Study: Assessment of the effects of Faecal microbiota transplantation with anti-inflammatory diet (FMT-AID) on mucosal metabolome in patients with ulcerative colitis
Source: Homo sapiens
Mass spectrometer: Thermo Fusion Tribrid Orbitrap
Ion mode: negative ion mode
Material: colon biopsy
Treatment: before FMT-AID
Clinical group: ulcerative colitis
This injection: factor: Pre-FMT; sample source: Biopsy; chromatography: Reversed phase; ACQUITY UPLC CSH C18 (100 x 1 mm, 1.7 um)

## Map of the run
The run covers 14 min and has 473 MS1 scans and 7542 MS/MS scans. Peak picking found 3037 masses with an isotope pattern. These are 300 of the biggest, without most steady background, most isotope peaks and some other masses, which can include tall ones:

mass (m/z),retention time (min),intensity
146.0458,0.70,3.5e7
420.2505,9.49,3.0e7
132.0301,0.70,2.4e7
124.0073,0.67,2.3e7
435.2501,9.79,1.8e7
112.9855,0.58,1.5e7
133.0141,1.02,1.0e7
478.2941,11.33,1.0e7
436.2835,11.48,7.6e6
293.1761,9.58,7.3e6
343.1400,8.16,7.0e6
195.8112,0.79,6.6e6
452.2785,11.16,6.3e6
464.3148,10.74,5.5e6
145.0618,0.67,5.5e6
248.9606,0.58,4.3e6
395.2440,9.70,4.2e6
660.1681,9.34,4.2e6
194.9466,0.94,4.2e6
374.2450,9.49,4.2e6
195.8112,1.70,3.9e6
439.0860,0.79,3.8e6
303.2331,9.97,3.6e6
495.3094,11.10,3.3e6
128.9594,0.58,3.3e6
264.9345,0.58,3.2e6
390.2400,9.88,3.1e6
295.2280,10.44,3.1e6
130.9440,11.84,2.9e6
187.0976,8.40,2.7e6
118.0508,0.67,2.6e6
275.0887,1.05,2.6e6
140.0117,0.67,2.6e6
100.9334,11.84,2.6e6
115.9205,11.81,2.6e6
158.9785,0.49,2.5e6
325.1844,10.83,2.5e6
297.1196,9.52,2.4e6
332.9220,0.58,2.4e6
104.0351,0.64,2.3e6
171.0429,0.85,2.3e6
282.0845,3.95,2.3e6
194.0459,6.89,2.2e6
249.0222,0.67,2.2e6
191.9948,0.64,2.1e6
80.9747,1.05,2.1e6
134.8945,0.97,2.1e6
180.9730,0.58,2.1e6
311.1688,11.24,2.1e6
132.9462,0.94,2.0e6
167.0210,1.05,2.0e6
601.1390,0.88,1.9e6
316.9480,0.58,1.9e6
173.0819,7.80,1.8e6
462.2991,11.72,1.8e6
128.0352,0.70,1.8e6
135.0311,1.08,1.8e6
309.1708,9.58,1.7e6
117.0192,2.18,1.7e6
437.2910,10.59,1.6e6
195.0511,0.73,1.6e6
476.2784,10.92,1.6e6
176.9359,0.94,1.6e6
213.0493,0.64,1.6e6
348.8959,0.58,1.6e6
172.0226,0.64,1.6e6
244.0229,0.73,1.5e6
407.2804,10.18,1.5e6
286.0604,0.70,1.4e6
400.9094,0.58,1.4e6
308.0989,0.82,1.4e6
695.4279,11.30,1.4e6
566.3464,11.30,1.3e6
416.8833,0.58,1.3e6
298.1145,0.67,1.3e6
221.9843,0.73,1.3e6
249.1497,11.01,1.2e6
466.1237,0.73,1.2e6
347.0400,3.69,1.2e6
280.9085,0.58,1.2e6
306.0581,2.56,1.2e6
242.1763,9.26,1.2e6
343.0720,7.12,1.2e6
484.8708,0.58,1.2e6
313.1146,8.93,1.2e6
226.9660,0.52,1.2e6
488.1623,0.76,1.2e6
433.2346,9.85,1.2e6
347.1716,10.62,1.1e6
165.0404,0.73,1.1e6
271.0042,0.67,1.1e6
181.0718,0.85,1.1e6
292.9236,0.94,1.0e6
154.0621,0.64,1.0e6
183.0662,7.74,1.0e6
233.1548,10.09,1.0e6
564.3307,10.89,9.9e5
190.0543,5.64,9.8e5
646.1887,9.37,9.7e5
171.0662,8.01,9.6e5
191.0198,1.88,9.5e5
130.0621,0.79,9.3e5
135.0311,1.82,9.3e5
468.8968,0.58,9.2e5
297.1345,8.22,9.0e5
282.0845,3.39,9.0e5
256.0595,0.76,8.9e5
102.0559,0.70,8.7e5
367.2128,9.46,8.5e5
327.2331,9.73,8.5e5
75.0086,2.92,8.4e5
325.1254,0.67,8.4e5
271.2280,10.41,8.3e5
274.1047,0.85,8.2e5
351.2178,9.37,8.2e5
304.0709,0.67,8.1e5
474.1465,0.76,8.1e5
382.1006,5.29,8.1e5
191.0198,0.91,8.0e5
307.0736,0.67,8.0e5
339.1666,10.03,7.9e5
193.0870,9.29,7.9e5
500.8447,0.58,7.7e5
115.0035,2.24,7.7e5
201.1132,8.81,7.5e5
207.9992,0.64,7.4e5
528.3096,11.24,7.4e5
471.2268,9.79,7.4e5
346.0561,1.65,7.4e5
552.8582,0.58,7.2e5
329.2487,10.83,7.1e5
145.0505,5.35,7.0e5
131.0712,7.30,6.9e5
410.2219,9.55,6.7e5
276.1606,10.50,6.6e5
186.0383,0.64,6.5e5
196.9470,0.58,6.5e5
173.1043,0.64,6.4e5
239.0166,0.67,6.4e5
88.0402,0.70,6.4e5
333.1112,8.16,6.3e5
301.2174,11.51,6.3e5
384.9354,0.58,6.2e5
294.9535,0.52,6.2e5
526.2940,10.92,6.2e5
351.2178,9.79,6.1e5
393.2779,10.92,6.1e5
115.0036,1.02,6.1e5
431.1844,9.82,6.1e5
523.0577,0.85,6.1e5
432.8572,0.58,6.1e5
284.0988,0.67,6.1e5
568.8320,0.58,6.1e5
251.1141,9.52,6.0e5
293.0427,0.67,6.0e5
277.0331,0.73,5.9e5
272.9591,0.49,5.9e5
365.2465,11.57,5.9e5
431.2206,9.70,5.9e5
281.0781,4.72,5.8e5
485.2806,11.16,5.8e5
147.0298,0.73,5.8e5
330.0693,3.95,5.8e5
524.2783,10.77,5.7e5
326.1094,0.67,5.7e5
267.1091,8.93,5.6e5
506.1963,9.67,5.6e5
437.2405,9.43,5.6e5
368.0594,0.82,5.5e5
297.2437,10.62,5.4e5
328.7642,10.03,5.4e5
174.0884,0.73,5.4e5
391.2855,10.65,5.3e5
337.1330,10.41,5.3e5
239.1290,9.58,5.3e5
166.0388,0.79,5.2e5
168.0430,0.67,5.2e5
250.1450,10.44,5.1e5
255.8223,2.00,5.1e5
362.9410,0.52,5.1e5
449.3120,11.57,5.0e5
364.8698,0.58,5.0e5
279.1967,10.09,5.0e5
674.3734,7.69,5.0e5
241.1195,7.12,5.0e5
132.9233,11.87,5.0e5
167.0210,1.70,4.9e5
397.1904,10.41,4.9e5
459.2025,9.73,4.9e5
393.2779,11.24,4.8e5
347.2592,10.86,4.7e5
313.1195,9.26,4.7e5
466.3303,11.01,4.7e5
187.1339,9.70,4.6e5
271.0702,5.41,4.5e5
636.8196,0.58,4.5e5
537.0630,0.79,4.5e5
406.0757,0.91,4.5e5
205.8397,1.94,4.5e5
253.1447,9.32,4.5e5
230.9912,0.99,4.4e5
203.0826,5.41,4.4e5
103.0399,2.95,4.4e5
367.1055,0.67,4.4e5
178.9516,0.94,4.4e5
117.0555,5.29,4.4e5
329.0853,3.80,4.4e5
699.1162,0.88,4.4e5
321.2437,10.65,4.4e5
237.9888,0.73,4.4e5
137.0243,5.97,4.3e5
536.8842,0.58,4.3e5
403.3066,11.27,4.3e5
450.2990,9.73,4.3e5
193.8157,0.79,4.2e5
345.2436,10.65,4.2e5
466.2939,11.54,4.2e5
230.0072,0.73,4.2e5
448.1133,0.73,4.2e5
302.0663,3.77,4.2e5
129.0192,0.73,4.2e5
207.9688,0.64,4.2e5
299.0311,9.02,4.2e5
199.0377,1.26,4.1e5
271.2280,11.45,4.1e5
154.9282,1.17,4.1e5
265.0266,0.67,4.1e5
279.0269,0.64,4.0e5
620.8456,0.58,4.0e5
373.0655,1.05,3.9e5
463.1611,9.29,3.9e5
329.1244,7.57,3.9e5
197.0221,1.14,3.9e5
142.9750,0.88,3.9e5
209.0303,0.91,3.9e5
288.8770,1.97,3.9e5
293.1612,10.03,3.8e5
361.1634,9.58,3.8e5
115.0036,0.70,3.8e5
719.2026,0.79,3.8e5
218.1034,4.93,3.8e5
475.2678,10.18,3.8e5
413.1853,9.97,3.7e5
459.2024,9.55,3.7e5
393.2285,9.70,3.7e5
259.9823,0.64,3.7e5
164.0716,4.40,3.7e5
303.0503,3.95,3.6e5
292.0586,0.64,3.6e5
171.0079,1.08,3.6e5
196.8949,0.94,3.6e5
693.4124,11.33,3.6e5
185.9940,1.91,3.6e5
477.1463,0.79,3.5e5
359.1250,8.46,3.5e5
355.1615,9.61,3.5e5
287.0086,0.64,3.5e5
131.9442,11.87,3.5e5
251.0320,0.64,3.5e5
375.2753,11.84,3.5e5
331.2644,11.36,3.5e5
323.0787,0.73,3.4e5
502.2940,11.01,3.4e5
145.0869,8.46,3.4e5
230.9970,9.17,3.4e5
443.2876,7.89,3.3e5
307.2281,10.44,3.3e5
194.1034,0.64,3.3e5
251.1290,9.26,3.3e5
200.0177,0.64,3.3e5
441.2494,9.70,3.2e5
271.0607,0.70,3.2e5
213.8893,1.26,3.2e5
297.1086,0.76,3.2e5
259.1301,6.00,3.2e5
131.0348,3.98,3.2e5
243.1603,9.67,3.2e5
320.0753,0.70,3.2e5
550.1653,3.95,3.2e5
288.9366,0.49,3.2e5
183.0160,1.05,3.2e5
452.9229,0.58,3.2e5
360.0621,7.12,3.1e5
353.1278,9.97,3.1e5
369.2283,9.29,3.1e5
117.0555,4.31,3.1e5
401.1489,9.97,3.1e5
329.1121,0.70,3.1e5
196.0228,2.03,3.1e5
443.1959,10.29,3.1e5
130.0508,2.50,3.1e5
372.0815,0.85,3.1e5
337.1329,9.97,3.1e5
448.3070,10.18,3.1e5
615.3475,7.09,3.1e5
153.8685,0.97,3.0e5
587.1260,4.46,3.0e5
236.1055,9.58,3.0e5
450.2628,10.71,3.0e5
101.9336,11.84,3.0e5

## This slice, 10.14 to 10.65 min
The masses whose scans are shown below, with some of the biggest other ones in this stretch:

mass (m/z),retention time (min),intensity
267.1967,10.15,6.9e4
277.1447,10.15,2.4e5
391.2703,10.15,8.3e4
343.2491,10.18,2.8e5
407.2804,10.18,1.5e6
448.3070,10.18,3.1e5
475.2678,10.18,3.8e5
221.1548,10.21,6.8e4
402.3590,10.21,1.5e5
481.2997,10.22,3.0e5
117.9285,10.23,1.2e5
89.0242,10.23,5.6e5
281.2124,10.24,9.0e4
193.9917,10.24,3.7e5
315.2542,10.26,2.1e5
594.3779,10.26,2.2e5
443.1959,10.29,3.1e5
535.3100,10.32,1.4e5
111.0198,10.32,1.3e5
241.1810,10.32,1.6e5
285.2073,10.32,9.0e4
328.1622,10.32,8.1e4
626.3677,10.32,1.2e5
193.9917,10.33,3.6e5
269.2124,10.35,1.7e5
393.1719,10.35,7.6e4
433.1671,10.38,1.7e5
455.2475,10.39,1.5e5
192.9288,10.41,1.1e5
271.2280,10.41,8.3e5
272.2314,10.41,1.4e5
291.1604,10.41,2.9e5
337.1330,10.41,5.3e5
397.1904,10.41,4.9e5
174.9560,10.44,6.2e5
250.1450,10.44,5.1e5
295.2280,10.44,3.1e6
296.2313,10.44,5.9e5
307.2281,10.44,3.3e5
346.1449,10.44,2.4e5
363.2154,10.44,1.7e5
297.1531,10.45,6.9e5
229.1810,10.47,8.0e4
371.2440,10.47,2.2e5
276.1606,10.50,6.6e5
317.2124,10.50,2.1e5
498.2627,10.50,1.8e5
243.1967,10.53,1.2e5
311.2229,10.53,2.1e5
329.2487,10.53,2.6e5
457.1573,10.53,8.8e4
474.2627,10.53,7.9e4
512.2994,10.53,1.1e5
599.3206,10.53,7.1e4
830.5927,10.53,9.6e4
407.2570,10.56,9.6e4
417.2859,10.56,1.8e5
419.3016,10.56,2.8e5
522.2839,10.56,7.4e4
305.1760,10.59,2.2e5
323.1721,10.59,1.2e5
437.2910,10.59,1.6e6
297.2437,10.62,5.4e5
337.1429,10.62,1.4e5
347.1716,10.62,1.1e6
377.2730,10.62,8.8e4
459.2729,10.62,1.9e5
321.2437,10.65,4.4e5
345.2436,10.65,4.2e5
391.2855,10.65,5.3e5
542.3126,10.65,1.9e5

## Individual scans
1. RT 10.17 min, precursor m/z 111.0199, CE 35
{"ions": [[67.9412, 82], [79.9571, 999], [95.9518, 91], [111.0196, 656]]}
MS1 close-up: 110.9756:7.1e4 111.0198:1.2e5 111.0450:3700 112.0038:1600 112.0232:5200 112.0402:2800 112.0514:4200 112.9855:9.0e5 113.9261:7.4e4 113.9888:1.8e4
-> Reads as inorganic or metal-containing ion. This scan alone may not settle the call. Confidence 0.78.

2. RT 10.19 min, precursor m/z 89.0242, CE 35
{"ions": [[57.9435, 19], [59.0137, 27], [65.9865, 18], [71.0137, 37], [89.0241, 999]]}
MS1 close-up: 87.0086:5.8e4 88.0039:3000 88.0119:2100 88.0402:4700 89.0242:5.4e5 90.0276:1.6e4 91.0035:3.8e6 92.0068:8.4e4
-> Ion formula C3H5O3-; adduct and structure open. Possibly formed in the source. Confidence 0.92.
Peak assignments:
- 59.0137 = C2H3O2-
- 71.0137 = C3H3O2-
- 89.0241 = C3H5O3- precursor

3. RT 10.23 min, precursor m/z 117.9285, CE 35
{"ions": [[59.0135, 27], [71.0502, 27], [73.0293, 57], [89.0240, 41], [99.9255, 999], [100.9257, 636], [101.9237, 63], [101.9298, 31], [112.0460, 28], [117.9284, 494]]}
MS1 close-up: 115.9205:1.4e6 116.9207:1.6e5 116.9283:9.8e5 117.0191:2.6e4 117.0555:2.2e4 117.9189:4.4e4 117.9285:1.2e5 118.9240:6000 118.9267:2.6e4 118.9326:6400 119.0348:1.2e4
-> Reads as inorganic or metal-containing ion. Confidence 0.80.

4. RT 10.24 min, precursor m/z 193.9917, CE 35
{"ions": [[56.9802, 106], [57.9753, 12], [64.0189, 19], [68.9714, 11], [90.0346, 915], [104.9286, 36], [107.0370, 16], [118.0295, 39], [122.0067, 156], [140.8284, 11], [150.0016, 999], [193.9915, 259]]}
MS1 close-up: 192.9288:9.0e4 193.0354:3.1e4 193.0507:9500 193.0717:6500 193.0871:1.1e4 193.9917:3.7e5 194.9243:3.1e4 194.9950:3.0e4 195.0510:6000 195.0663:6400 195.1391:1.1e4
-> Likely formula C8H5NO3S ([M-H]-, ion C8H4NO3S-). Confidence 0.98.
Peak assignments:
- 56.9802 = C2HS-
- 90.0346 = C6H4N-
- 122.0067 = C6H4NS-
- 150.0016 = C7H4NOS-
- 193.9915 = C8H4NO3S- precursor

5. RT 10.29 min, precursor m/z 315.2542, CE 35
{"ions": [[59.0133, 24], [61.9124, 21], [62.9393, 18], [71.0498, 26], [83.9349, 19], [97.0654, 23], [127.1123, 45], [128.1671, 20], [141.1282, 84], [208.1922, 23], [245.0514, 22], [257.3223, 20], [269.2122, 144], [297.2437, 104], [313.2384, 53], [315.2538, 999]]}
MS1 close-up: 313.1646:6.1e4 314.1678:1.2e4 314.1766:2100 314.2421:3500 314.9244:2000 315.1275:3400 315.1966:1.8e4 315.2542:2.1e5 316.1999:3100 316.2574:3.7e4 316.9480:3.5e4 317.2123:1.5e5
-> Ion formula C18H35O4-; adduct and structure open. Confidence 1.00. Class: Fatty Acyls. Possibly formed in the source.
Peak assignments:
- 59.0133 = C2H3O2-
- 71.0498 = C4H7O-
- 97.0654 = C6H9O-
- 127.1123 = C8H15O-
- 141.1282 = C9H17O-
- 269.2122 = C16H29O3-
- 297.2437 = C18H33O3-
- 315.2538 = C18H35O4- precursor

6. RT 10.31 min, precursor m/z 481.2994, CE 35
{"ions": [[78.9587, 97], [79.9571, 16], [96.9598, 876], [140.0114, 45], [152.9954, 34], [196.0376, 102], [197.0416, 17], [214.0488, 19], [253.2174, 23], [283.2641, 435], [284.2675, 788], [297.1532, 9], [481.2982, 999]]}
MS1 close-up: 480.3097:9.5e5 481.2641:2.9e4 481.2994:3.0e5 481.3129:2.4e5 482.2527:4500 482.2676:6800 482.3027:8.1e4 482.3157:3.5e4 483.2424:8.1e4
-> Likely formula C27H46O5S ([M-H]-, ion C27H45O5S-). Confidence 0.96. Class: Steroids and steroid derivatives.
Peak assignments:
- 96.9598 = HO4S-
- 196.0376 = C9H8O5-•
- 283.2641 = C18H35O2-
- 481.2982 = C27H45O5S- precursor
Chance of each structure for C27H46O5S [M-H]-:
- 0.45 larsucosterol, CC(CCCC(C)(C)O)C1CCC2C3CC=C4CC(OS(=O)(=O)O)CCC4(C)C3CCC12C
- 0.07 CC(C)CCCC(C)C1CCC2C3CC4OC45CC(OS(=O)(=O)O)CCC5(C)C3CCC12C
- 0.05 hydroxycholesterol 3-sulfate, CC(C)C(O)CCC(C)C1CCC2C3CC=C4CC(OS(=O)(=O)O)CCC4(C)C3CCC12C
- 0.04 hydroxycholesterol 24-sulfate, CC(C)C(CCC(C)C1CCC2C3CC=C4CC(O)CCC4(C)C3CCC12C)OS(=O)(=O)O
- 0.04 CC(C)CCCC(C)C1CCC2C3C(O)C=C4CC(OS(=O)(=O)O)CCC4(C)C3CCC12C
- 0.35 none of these

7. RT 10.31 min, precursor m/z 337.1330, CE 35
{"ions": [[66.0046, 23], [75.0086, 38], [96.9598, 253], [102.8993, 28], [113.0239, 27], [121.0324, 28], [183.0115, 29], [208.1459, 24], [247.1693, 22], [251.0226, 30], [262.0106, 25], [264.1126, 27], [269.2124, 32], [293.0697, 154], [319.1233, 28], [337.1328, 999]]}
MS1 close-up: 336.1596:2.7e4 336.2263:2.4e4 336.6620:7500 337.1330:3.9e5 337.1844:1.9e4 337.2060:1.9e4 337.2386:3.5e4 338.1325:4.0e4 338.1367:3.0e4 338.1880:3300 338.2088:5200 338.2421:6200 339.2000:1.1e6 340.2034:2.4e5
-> Formula only (level 4): ion C14H25O7S-; adduct uncertain.
Peak assignments:
- 75.0086 = C2H3O3-
- 96.9598 = HO4S-
- 113.0239 = C5H5O3-
- 121.0324 = C4H9O2S-
- 183.0115 = C8H7O3S-
- 251.0226 = C8H11O7S-
- 293.0697 = C11H17O7S-
- 337.1328 = C14H25O7S- precursor

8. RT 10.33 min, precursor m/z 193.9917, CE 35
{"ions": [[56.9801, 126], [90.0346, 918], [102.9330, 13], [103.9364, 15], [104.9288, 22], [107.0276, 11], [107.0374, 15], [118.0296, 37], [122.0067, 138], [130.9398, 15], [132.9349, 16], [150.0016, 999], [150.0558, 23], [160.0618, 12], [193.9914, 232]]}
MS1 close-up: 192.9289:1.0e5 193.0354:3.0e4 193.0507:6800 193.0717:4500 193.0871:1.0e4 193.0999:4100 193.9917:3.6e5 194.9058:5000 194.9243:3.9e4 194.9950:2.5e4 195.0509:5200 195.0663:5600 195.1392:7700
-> Likely formula C8H5NO3S ([M-H]-, ion C8H4NO3S-). Confidence 0.98.
Peak assignments:
- 56.9801 = C2HS-
- 90.0346 = C6H4N-
- 122.0067 = C6H4NS-
- 150.0016 = C7H4NOS-
- 193.9914 = C8H4NO3S- precursor

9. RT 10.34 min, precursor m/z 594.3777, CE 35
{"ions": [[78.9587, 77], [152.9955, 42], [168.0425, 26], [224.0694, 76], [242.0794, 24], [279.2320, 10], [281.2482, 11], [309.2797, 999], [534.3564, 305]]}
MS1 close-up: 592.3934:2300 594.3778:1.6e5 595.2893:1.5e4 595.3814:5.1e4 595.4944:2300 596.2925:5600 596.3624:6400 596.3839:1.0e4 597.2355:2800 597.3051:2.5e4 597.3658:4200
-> lysophosphatidylcholine; LPC 20:1; C28H56NO7P; [M+HCOO]-. Double-bond position and branching are not determined.
Peak assignments:
- 78.9587 = O3P-
- 152.9955 = C3H6O5P-
- 224.0694 = C7H15NO5P-
- 309.2797 = C20H37O2-
- 534.3564 = C27H53NO7P-

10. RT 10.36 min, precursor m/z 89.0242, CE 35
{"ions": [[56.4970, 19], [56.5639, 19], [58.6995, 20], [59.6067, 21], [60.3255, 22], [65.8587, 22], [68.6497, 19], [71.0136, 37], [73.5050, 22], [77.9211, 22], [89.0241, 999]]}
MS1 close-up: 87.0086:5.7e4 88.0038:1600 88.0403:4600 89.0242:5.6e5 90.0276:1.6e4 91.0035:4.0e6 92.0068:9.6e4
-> Ion formula C3H5O3-; adduct and structure open. This scan alone may not settle the call.

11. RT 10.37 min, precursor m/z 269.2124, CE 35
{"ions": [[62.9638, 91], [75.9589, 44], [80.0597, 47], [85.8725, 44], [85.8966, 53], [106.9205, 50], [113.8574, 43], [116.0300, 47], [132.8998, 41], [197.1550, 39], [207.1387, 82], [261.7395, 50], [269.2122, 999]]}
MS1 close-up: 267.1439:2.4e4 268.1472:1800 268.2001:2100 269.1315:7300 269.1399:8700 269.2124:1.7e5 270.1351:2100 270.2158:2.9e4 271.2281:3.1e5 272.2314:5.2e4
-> Tentative composition C16H29O3-.

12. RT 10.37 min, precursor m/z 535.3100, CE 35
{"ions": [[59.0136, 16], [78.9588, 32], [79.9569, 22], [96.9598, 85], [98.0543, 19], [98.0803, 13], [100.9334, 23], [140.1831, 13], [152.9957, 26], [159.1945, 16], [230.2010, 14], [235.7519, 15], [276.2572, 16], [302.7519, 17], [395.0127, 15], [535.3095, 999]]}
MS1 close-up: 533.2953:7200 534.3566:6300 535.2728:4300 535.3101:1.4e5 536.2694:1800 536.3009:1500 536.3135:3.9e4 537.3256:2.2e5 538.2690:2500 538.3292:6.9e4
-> Tentative formulas, best first: C24H48N4O5PS-, score 0.27.

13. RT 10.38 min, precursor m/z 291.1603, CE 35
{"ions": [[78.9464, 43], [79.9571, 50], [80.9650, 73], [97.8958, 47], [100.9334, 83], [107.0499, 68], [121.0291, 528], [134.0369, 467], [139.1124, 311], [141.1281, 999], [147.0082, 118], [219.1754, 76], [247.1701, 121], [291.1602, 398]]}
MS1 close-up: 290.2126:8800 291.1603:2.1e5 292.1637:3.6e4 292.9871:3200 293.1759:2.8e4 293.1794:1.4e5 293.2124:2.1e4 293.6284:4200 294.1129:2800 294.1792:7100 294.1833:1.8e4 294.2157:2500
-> Ion formula C17H23O4-; adduct and structure open. Confidence 1.00.
Peak assignments:
- 107.0499 = C7H7O-
- 121.0291 = C7H5O2-
- 134.0369 = C8H6O2-•
- 139.1124 = C9H15O-
- 141.1281 = C9H17O-
- 219.1754 = C15H23O-
- 247.1701 = C16H23O2-
- 291.1602 = C17H23O4- precursor

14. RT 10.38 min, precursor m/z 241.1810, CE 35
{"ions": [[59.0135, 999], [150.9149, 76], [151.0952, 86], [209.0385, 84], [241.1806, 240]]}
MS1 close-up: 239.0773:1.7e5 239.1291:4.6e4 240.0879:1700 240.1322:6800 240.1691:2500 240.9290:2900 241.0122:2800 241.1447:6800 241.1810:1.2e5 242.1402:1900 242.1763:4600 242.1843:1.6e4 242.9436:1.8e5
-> Likely formula C14H26O3 ([M-H]-, ion C14H25O3-). Confidence 0.80.
Peak assignments:
- 59.0135 = C2H3O2-
- 241.1806 = C14H25O3- precursor

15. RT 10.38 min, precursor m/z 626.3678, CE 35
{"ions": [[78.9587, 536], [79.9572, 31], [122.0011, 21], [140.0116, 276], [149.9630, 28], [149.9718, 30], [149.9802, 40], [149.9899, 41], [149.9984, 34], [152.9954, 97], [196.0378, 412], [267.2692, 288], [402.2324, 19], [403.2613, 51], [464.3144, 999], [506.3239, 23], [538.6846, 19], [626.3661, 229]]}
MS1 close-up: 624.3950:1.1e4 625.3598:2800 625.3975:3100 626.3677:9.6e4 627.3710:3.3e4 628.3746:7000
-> The ion is best explained as C29H57NO11P-.
Peak assignments:
- 78.9587 = O3P-
- 140.0116 = C2H7NO4P-
- 152.9954 = C3H6O5P-
- 196.0378 = C5H11NO5P-
- 267.2692 = C18H35O-
- 403.2613 = C21H40O5P-
- 464.3144 = C23H47NO6P-
- 626.3661 = C29H57NO11P- precursor

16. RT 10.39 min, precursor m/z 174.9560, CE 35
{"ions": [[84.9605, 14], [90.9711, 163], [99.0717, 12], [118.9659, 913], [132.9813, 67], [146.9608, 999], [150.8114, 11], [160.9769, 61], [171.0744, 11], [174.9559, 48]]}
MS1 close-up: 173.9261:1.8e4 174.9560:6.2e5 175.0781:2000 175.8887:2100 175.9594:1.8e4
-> Reads as calcium adduct ion (CaC3H3O6-). Confidence 0.89.

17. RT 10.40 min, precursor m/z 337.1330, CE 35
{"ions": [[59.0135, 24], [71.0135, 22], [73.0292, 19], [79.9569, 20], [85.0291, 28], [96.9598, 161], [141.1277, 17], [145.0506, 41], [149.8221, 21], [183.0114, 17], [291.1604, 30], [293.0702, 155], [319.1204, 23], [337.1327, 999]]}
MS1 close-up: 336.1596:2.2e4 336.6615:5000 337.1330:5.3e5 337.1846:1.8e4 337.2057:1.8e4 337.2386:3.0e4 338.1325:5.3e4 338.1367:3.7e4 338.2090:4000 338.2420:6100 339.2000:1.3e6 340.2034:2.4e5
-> Tentative formulas, best first: C14H25O7S-, score 0.89. If right, neutral C14H26O7S, [M-H]-. Under C14H25O7S-: fragment formulas: 319.1204 C14H23O6S-, 293.0702 C11H17O7S-, 183.0114 C8H7O3S-, 145.0506 C6H9O4-, 141.1277 C9H17O-, 96.9598 HO4S-, 85.0291 C4H5O2-, 73.0292 C3H5O2-, 71.0135 C3H3O2-, 59.0135 C2H3O2-. Precursor loses H2O to 319.1204.

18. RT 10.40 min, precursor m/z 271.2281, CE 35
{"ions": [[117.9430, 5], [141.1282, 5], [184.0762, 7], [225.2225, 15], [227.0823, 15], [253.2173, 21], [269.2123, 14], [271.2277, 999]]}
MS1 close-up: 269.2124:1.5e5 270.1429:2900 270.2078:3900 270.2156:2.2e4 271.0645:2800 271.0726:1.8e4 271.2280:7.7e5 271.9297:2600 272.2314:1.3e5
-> Ion formula C16H31O3-; adduct and structure open.

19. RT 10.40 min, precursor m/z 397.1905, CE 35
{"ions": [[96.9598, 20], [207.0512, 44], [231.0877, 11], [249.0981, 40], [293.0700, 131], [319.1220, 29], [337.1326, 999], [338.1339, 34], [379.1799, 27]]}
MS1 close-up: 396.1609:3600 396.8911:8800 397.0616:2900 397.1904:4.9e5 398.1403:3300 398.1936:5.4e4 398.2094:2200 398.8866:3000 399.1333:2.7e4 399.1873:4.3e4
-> Tentative formulas, best first: C17H33O8S-, score 0.37.

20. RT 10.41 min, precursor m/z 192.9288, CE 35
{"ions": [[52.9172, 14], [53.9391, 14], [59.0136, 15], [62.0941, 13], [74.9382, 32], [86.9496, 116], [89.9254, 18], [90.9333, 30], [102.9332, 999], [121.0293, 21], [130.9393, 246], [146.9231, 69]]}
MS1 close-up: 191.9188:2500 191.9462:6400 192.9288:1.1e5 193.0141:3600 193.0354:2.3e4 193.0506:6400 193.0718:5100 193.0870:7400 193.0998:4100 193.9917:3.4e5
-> Reads as inorganic or metal-containing ion. Confidence 0.80.

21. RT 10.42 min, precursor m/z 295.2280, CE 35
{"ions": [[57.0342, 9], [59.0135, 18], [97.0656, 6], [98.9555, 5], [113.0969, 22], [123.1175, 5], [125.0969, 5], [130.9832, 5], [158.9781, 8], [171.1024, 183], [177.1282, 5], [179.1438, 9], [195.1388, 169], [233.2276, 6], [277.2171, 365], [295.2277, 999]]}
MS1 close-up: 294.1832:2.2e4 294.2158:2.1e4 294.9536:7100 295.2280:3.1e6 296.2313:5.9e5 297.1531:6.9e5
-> Ion formula C18H31O3-; adduct and structure open. Confidence 1.00.
Peak assignments:
- 59.0135 = C2H3O2-
- 113.0969 = C7H13O-
- 171.1024 = C9H15O3-
- 195.1388 = C12H19O2-
- 277.2171 = C18H29O2-
- 295.2277 = C18H31O3- precursor

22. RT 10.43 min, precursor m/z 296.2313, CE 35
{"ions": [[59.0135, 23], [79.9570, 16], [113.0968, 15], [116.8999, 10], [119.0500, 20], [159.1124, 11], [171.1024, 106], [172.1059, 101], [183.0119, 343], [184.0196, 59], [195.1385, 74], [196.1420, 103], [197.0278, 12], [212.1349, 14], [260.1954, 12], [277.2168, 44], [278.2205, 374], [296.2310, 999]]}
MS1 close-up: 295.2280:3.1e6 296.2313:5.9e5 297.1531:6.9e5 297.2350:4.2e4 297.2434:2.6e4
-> Ion formula C18H31O3-; adduct and structure open. What was isolated is the M+1 isotope of that ion.

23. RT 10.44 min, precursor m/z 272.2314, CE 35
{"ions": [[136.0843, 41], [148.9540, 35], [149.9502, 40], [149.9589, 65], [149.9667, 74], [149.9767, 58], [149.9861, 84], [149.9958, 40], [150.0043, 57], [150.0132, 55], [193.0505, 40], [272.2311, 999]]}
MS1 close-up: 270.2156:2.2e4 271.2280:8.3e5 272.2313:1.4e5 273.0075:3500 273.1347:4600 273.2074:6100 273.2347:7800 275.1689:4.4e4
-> Ion formula C16H31O3-; adduct and structure open. What was isolated is the M+1 isotope of that ion.

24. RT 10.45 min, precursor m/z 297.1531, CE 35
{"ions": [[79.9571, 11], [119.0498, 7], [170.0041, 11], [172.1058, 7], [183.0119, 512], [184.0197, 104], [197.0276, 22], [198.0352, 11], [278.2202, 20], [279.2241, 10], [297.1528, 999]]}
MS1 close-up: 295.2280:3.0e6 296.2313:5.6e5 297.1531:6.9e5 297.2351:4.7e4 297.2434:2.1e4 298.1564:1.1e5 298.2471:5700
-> Ion formula C16H25O3S-; adduct and structure open. Confidence 1.00.
Peak assignments:
- 183.0119 = C8H7O3S-
- 184.0197 = C8H8O3S-•
- 197.0276 = C9H9O3S-
- 297.1528 = C16H25O3S- precursor

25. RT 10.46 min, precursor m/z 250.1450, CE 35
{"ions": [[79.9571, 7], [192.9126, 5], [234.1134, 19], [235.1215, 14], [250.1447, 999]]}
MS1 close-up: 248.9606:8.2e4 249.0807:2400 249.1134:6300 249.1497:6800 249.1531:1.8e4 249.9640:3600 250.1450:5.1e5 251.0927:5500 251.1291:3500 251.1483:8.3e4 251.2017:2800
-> Ion formula C14H20NO3-; adduct and structure open. Confidence 0.95.
Peak assignments:
- 234.1134 = C13H16NO3-
- 235.1215 = C13H17NO3-•
- 250.1447 = C14H20NO3- precursor
Chance of each structure for C14H21NO3 [M-H]-:
- 0.12 2,6-Di-tert-butyl-4-nitrophenol, CC(C)(C)c1cc([N+](=O)[O-])cc(C(C)(C)C)c1O
- 0.04 2,4-di-tert-butyl-6-nitrophenol, CC(C)(C)c1cc([N+](=O)[O-])c(O)c(C(C)(C)C)c1
- 0.84 none of these

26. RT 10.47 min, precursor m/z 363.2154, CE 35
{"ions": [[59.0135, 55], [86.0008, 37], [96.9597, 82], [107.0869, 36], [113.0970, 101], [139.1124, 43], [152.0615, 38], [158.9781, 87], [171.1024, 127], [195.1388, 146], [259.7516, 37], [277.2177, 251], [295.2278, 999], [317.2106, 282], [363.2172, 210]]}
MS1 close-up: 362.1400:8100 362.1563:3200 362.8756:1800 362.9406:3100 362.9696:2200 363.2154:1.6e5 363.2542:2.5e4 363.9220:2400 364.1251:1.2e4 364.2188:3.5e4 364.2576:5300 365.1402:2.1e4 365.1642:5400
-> Ion formula C19H32NaO5-; adduct and structure open. This ion alone may not settle the call. Confidence 0.98.
Peak assignments:
- 59.0135 = C2H3O2-
- 113.0970 = C7H13O-
- 139.1124 = C9H15O-
- 171.1024 = C9H15O3-
- 195.1388 = C12H19O2-
- 277.2177 = C18H29O2-
- 295.2278 = C18H31O3-
- 363.2172 = C19H32NaO5- precursor

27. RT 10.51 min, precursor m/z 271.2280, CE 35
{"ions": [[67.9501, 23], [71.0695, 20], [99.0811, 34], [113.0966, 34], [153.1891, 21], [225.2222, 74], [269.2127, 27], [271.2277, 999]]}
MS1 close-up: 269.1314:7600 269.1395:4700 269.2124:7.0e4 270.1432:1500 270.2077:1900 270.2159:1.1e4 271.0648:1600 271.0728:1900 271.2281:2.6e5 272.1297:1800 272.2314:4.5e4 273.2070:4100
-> Ion formula C16H31O3-; adduct and structure open. Confidence 0.99. Class: Fatty Acyls.
Peak assignments:
- 99.0811 = C6H11O-
- 113.0966 = C7H13O-
- 225.2222 = C15H29O-
- 271.2277 = C16H31O3- precursor

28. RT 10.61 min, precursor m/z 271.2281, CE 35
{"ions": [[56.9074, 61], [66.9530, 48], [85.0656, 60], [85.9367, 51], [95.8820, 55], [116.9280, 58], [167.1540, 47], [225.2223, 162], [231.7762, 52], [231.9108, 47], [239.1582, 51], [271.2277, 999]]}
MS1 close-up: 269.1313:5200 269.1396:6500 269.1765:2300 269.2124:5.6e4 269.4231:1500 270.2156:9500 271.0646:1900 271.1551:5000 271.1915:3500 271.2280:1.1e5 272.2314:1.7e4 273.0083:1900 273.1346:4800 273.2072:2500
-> Ion formula C16H31O3-; adduct and structure open.

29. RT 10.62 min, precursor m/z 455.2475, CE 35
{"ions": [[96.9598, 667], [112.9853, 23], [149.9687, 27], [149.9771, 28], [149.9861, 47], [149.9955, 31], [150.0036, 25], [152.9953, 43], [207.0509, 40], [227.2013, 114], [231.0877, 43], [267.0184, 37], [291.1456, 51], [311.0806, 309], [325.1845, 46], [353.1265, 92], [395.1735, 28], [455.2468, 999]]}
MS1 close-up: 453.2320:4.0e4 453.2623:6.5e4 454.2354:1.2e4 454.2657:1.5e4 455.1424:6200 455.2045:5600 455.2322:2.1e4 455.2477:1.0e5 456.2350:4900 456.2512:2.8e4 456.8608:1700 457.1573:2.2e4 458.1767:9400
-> [M-H]- of C24H40O6S; probably SLCA - Sulfolithocholic acid, CC(CCC(=O)O)C1CCC2C3CCC4CC(OS(=O)(=O)O)CCC4(C)C3CCC12C or a near isomer. Confidence 0.71.
Peak assignments:
- 96.9598 = HO4S-
- 227.2013 = C14H27O2-
- 231.0877 = C10H15O6-
- 325.1845 = C18H29O3S-
- 455.2468 = C24H39O6S- precursor
Chance of each structure for C24H40O6S [M-H]-:
- 0.40 SLCA - Sulfolithocholic acid, CC(CCC(=O)O)C1CCC2C3CCC4CC(OS(=O)(=O)O)CCC4(C)C3CCC12C
- 0.03 CC(CCC(=O)O)C1CCC2C3C(OS(=O)(=O)O)CC4CCCCC4(C)C3CCC12C (in silico)
- 0.57 none of these

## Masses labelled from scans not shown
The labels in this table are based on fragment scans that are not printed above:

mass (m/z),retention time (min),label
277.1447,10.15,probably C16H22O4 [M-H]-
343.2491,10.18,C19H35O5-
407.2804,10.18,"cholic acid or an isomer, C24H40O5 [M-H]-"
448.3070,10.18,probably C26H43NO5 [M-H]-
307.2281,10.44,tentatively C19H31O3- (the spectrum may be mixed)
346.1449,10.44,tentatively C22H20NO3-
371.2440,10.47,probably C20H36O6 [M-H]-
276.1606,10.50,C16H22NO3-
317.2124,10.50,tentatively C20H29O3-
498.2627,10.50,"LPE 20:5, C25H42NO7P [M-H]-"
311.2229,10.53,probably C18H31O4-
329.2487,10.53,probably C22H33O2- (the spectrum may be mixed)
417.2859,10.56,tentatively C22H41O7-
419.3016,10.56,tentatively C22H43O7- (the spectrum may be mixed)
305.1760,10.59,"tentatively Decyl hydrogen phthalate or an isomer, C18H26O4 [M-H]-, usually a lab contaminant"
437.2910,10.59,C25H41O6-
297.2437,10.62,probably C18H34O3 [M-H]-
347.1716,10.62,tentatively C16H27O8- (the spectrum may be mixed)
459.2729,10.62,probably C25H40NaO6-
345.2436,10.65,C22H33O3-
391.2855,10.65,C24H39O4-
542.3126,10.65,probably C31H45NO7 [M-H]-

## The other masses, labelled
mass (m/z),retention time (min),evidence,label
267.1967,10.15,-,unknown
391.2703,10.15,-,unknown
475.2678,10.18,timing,probably [M-H+HCOONa]- of the molecule that gives 407.2804 (cholic acid or an isomer)
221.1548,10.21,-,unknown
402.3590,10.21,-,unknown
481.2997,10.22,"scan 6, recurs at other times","probably C27H46O5S [M-H]- (perhaps background, or a peak's tail)"
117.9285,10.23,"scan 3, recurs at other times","probably an inorganic or metal-containing ion (perhaps background, or a peak's tail)"
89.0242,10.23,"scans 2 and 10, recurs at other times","C3H5O3- (perhaps background, or a peak's tail)"
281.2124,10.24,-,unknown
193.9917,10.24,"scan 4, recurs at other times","probably C8H5NO3S [M-H]- (perhaps background, or a peak's tail)"
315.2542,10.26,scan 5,C18H35O4-
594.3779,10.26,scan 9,"LPC 20:1, C28H56NO7P [M+HCOO]-"
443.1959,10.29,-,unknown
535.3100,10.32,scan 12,unknown
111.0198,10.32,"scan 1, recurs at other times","probably an inorganic or metal-containing ion (perhaps background, or a peak's tail)"
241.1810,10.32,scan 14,probably C14H26O3 [M-H]-
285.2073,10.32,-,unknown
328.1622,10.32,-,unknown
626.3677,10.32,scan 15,C29H57NO11P-
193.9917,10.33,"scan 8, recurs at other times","probably C8H5NO3S [M-H]- (perhaps background, or a peak's tail)"
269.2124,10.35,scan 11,tentatively C16H29O3-
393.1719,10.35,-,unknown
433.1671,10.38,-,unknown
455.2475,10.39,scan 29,"likely SLCA - Sulfolithocholic acid or an isomer, C24H40O6S [M-H]-"
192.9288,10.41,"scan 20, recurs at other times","probably an inorganic or metal-containing ion (perhaps background, or a peak's tail)"
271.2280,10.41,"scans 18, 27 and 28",probably C16H31O3-
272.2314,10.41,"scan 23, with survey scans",probably an isotope peak of 271.2280
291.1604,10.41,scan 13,C17H23O4-
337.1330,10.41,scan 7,C14H25O7S-
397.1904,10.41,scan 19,unknown
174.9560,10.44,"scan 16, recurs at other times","probably a calcium adduct ion (perhaps background, or a peak's tail)"
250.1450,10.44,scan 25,C14H20NO3-
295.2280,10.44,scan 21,C18H31O3-
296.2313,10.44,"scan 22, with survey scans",probably an isotope peak of 295.2280
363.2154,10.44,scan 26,probably C19H32NaO5-
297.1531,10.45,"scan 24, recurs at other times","C16H25O3S- (perhaps background, or a peak's tail)"
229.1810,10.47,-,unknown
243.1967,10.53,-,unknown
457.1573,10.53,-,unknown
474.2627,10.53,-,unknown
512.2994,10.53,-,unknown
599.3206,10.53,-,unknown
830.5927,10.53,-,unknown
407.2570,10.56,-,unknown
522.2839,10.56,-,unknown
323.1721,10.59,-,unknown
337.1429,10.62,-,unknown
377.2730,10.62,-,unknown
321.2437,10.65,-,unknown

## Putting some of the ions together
- At 10.18 min, 2 masses probably come from one molecule, cholic acid or an isomer (C24H40O5): 407.2804 [M-H]- and 475.2678 [M-H+HCOONa]-.